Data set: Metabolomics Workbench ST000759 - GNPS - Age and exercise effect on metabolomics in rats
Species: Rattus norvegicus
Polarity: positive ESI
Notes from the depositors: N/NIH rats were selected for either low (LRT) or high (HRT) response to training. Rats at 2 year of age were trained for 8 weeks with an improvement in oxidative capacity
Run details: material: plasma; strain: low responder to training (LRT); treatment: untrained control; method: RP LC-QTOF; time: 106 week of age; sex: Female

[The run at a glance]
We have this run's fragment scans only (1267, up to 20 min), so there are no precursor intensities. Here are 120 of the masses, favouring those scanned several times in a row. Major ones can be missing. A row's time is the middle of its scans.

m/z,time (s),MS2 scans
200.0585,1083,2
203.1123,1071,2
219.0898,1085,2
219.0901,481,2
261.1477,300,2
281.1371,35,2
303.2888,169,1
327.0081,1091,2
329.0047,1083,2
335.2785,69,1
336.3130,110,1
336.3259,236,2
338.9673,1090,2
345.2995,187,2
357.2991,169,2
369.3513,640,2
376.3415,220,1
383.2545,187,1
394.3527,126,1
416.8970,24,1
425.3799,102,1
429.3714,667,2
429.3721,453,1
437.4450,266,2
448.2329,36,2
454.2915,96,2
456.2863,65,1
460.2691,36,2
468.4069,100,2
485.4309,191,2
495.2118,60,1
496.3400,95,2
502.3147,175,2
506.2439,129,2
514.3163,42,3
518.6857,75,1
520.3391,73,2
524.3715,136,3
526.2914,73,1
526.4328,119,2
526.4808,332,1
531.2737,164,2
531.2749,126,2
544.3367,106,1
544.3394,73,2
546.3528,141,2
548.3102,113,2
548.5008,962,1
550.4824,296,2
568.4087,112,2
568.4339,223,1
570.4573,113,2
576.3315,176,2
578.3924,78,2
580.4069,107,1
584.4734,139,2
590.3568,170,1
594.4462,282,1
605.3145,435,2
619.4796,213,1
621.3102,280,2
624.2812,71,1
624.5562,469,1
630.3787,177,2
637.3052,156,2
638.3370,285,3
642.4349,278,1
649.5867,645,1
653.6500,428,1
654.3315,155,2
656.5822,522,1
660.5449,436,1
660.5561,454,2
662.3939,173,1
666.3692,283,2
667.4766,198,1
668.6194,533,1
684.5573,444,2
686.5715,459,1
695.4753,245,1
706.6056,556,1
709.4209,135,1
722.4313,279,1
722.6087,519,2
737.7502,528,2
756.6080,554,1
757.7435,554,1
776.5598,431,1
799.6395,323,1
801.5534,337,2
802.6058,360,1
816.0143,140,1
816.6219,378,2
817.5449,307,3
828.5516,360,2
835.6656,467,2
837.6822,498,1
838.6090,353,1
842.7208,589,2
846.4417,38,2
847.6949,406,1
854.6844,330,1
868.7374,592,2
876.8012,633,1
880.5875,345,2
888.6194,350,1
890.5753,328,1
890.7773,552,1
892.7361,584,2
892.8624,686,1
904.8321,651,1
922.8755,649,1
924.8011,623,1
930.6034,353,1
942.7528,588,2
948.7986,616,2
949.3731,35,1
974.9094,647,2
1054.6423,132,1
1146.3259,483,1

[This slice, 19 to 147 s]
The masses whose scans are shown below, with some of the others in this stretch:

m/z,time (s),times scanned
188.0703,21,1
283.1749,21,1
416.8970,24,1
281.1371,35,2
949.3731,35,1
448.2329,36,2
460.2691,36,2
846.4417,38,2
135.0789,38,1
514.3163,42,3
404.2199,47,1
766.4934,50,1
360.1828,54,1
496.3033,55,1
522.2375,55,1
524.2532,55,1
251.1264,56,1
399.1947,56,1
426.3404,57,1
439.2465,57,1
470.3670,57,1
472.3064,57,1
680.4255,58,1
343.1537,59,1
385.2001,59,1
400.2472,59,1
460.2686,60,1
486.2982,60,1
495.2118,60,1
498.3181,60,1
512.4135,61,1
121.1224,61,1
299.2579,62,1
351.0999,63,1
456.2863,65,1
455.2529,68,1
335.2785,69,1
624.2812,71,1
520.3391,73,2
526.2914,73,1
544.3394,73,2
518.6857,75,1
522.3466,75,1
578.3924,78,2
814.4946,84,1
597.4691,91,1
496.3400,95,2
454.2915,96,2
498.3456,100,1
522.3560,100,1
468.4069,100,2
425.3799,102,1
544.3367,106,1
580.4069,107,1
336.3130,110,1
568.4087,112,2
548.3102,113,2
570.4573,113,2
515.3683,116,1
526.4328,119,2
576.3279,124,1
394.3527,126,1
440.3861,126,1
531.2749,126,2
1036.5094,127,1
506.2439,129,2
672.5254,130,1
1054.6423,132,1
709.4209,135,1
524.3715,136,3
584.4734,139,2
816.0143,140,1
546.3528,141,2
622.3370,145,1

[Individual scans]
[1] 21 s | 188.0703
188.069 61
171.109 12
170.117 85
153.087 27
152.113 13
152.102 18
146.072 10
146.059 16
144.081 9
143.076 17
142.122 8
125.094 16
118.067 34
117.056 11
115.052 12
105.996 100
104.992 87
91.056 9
Losses from the precursor: C2H2O to 146.059. Fragments with one fitting formula: 144.081 C10H10N+.

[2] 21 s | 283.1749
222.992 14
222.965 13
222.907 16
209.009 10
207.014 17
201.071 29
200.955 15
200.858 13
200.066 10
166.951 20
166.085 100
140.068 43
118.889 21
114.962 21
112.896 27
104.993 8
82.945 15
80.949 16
Ion formula probably C12H27O7+. The call may need more than this one scan.

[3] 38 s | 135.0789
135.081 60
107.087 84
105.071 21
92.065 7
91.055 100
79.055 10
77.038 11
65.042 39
Fragments with one fitting formula: 91.055 C7H7+, 77.038 C6H5+. Often a marker: 91.055 (benzyl or tropylium); isomers are possible.

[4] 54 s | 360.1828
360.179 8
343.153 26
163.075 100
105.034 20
[M+NH4]+ of C20H22O5; a weak lead is Di(propylene glycol) dibenzoate, CC(COCC(C)OC(=O)c1ccccc1)OC(=O)c1ccccc1 or something close to it. Estimated probability 0.58.
Peak assignments:
105.034 C7H5O+
163.075 C10H11O2+ (C10H15NO3 lost)
343.153 C20H23O5+ (NH3 lost)
360.179 precursor
Possible structures for C20H22O5 [M+NH4]+ (probability):
Di(propylene glycol) dibenzoate, CC(COCC(C)OC(=O)c1ccccc1)OC(=O)c1ccccc1, p=0.40
3-(3-benzoyloxypropoxy)propyl benzoate, O=C(OCCCOCCCOC(=O)c1ccccc1)c1ccccc1, p=0.08
2-(2-benzoyloxypropoxy)propyl benzoate, CC(COC(=O)c1ccccc1)OCC(C)OC(=O)c1ccccc1, p=0.04
2-(1-benzoyloxypropan-2-yloxy)propyl benzoate, CC(COC(=O)c1ccccc1)OC(C)COC(=O)c1ccccc1, p=0.03
other, p=0.45

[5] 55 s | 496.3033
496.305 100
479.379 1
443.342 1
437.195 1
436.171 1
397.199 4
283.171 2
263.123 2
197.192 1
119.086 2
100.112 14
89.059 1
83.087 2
Fragments with one fitting formula: 119.086 C9H11+, 100.112 C6H14N+.

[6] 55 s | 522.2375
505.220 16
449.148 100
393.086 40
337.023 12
Tentative formulas, best first: C23H40NO10S+ 0.23.

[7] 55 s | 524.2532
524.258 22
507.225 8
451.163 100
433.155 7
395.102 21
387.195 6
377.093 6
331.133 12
Unknown.

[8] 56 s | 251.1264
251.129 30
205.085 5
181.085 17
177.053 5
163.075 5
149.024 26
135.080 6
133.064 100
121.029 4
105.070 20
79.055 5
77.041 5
Ion C14H19O4+, likely [M+H]+ of C14H18O4; structure open. Estimated probability 0.78.
Peak assignments:
79.055 C6H7+ (C8H12O4 lost)
105.070 C8H9+ (C6H10O4 lost)
121.029 C7H5O2+ (C7H14O2 lost)
133.064 C9H9O+ (C5H10O3 lost)
135.080 C9H11O+ (C5H8O3 lost)
149.024 C8H5O3+ (C6H14O lost)
163.075 C10H11O2+ (C4H8O2 lost)
205.085 C12H13O3+ (C2H6O lost)
251.129 precursor

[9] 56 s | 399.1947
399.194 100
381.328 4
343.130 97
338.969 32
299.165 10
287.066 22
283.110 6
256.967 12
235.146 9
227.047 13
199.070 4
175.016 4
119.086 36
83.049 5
Fragments with one fitting formula: 119.086 C9H11+, 83.049 C5H7O+.

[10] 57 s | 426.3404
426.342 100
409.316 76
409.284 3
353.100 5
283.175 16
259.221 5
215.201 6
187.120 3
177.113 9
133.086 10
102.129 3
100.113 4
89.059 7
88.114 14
Ion C21H48NO7+, likely [M+NH4]+ of C21H44O7; structure open. Estimated probability 0.88.
Peak assignments:
89.059 C4H9O2+
133.086 C6H13O3+
177.113 C8H17O4+
215.201 C13H27O2+
283.175 C12H27O7+ (C9H21N lost)
409.316 C21H45O7+ (NH3 lost)
426.342 precursor
Possible structures for C21H44O7 [M+NH4]+ (probability):
CCCCCCCCCOCCOCCOCCOCCOCCOCCO, p=0.45
other, p=0.55

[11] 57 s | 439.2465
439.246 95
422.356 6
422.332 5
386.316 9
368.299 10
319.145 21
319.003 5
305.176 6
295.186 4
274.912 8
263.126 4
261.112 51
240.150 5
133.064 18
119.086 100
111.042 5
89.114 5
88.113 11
Fragments with one fitting formula: 119.086 C9H11+, 88.113 C5H14N+.

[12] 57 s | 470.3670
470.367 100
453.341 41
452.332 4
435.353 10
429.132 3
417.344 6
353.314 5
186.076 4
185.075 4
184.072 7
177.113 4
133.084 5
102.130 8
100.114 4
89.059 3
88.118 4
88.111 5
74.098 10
Ion formula probably C23H52NO8+. A better scan would help confirm this. Estimated probability 0.64.
Peak assignments:
89.059 C4H9O2+
186.076 C8H12NO4+
453.341 C23H49O8+ (NH3 lost)
470.367 precursor
Possible structures for C23H48O8 [M+NH4]+ (probability):
CCCCCCCCCOCCOCCOCCOCCOCCOCCOCCO, p=0.24
other, p=0.76

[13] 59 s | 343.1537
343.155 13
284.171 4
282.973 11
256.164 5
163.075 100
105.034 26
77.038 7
Tentatively Di(propylene glycol) dibenzoate, CC(COCC(C)OC(=O)c1ccccc1)OC(=O)c1ccccc1 (C20H22O5, [M+H]+). A better scan would help confirm this. Estimated probability 0.56.
Peak assignments:
77.038 C6H5+
105.034 C7H5O+
163.075 C10H11O2+ (C10H12O3 lost)
343.155 precursor
Possible structures for C20H22O5 [M+H]+ (probability):
Di(propylene glycol) dibenzoate, CC(COCC(C)OC(=O)c1ccccc1)OC(=O)c1ccccc1, p=0.56
3-(3-benzoyloxypropoxy)propyl benzoate, O=C(OCCCOCCCOC(=O)c1ccccc1)c1ccccc1, p=0.04
2-(2-benzoyloxypropoxy)propyl benzoate, CC(COC(=O)c1ccccc1)OCC(C)OC(=O)c1ccccc1, p=0.03
other, p=0.37

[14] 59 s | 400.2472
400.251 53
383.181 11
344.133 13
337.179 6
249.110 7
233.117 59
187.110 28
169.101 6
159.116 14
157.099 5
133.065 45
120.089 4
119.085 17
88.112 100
Fragments with one fitting formula: 169.101 C13H13+, 119.085 C9H11+, 88.112 C5H14N+.

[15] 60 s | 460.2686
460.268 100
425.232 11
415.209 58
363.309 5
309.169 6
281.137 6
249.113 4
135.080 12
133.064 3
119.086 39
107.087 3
Ion formula probably C26H38NO6+. Estimated probability 0.59.
Peak assignments:
119.086 C9H11+
135.080 C9H11O+
249.113 C14H17O4+
281.137 C15H21O5+ (C11H17NO lost)
309.169 C17H25O5+ (C9H13NO lost)
425.232 C26H33O5+ (H2O + NH3 lost)
460.268 precursor

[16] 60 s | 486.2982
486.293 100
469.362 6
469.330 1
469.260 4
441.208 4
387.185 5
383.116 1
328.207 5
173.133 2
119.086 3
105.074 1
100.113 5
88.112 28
Tentative formulas, best first: C32H40NO3+ 0.16. Fragments with one fitting formula: 173.133 C13H17+, 119.086 C9H11+, 100.113 C6H14N+, 88.112 C5H14N+.

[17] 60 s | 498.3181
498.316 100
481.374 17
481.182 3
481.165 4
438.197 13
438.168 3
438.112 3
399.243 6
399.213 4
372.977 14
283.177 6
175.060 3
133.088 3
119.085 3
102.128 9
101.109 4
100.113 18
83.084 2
Fragments with one fitting formula: 102.128 C6H16N+, 100.113 C6H14N+.

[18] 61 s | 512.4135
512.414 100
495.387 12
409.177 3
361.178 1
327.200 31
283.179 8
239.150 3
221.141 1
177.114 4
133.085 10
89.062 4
Ion formula probably C26H58NO8+. A better scan would help confirm this.

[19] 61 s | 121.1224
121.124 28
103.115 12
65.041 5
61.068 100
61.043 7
Ion formula probably C6H17O2+. Much of the strong signal is not assigned to this ion.

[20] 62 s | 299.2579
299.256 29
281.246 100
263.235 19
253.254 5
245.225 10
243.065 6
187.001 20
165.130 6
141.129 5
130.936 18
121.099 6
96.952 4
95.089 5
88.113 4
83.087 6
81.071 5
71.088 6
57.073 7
Composition C18H35O3+; not identified further. A better scan would help confirm this.

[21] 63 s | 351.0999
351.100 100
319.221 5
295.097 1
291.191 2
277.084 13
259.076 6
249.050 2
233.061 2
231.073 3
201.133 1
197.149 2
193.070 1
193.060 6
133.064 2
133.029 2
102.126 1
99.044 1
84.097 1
Ion formula probably C19H20KO4+. This ion alone may not settle the call.

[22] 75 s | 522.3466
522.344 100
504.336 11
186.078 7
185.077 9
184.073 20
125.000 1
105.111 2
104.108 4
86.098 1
Composition C26H51NO7P+; not identified further. What was isolated is the M+2 isotope of that ion.

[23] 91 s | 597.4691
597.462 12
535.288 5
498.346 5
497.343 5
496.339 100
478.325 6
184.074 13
Composition C30H65N2O9+; not identified further. This ion alone may not settle the call.

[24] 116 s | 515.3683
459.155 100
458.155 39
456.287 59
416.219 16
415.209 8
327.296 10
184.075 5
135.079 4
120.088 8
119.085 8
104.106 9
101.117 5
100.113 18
Fragments with one fitting formula: 119.085 C9H11+, 104.106 C5H14NO+, 100.113 C6H14N+.

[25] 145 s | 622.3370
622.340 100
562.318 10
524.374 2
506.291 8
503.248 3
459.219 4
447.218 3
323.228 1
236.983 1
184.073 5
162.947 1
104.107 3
Losses from the precursor: C2H4O2 to 562.318. Fragments with one fitting formula: 104.107 C5H14NO+. Often a marker: 104.107 (choline); isomers are possible.

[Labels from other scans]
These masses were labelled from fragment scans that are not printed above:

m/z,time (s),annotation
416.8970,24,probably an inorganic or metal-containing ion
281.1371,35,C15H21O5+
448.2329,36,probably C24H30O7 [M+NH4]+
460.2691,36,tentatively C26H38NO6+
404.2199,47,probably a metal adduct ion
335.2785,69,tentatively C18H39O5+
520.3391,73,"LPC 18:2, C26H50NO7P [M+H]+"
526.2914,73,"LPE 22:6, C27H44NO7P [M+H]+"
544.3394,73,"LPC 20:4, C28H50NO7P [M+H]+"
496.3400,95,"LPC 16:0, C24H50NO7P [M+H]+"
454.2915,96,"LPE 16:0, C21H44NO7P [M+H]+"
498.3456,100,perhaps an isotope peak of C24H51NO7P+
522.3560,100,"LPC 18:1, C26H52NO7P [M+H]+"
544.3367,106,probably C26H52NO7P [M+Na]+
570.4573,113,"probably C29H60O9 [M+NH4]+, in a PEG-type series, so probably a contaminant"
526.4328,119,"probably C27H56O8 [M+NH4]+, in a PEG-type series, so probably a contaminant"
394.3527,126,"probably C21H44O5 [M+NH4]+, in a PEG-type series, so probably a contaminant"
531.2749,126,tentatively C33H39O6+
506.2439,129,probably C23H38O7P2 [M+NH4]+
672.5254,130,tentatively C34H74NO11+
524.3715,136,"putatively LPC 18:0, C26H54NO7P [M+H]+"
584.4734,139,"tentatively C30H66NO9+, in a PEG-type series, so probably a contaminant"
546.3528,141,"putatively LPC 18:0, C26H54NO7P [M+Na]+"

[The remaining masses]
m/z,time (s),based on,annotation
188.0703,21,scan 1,unknown
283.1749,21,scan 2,tentatively C12H27O7+
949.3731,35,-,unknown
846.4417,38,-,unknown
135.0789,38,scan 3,unknown
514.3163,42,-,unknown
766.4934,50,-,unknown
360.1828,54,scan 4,"tentatively Di(propylene glycol) dibenzoate or an isomer, C20H22O5 [M+NH4]+, usually a lab contaminant"
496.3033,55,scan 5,unknown
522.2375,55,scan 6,unknown
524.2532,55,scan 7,unknown
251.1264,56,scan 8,probably C14H18O4 [M+H]+
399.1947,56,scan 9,unknown
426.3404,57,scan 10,probably C21H44O7 [M+NH4]+
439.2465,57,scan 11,unknown
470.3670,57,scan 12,tentatively C23H52NO8+
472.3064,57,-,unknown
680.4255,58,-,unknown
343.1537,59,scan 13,"tentatively Di(propylene glycol) dibenzoate, C20H22O5 [M+H]+, usually a lab contaminant"
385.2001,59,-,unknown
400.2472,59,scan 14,unknown
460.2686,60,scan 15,tentatively C26H38NO6+
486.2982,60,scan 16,unknown
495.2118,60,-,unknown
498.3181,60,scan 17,unknown
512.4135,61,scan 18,tentatively C26H58NO8+
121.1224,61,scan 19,tentatively C6H17O2+ (the spectrum may be mixed)
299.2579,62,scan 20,probably C18H35O3+
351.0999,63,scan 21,tentatively C19H20KO4+
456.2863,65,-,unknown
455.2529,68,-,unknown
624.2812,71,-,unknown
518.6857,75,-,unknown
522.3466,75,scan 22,perhaps an isotope peak of C26H51NO7P+
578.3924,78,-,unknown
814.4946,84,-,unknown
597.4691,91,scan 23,probably C30H65N2O9+
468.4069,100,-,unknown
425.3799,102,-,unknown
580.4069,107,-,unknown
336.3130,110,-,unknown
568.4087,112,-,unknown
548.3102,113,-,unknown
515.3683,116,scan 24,unknown
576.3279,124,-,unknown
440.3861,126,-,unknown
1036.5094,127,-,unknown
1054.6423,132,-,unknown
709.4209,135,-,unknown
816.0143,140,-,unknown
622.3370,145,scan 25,unknown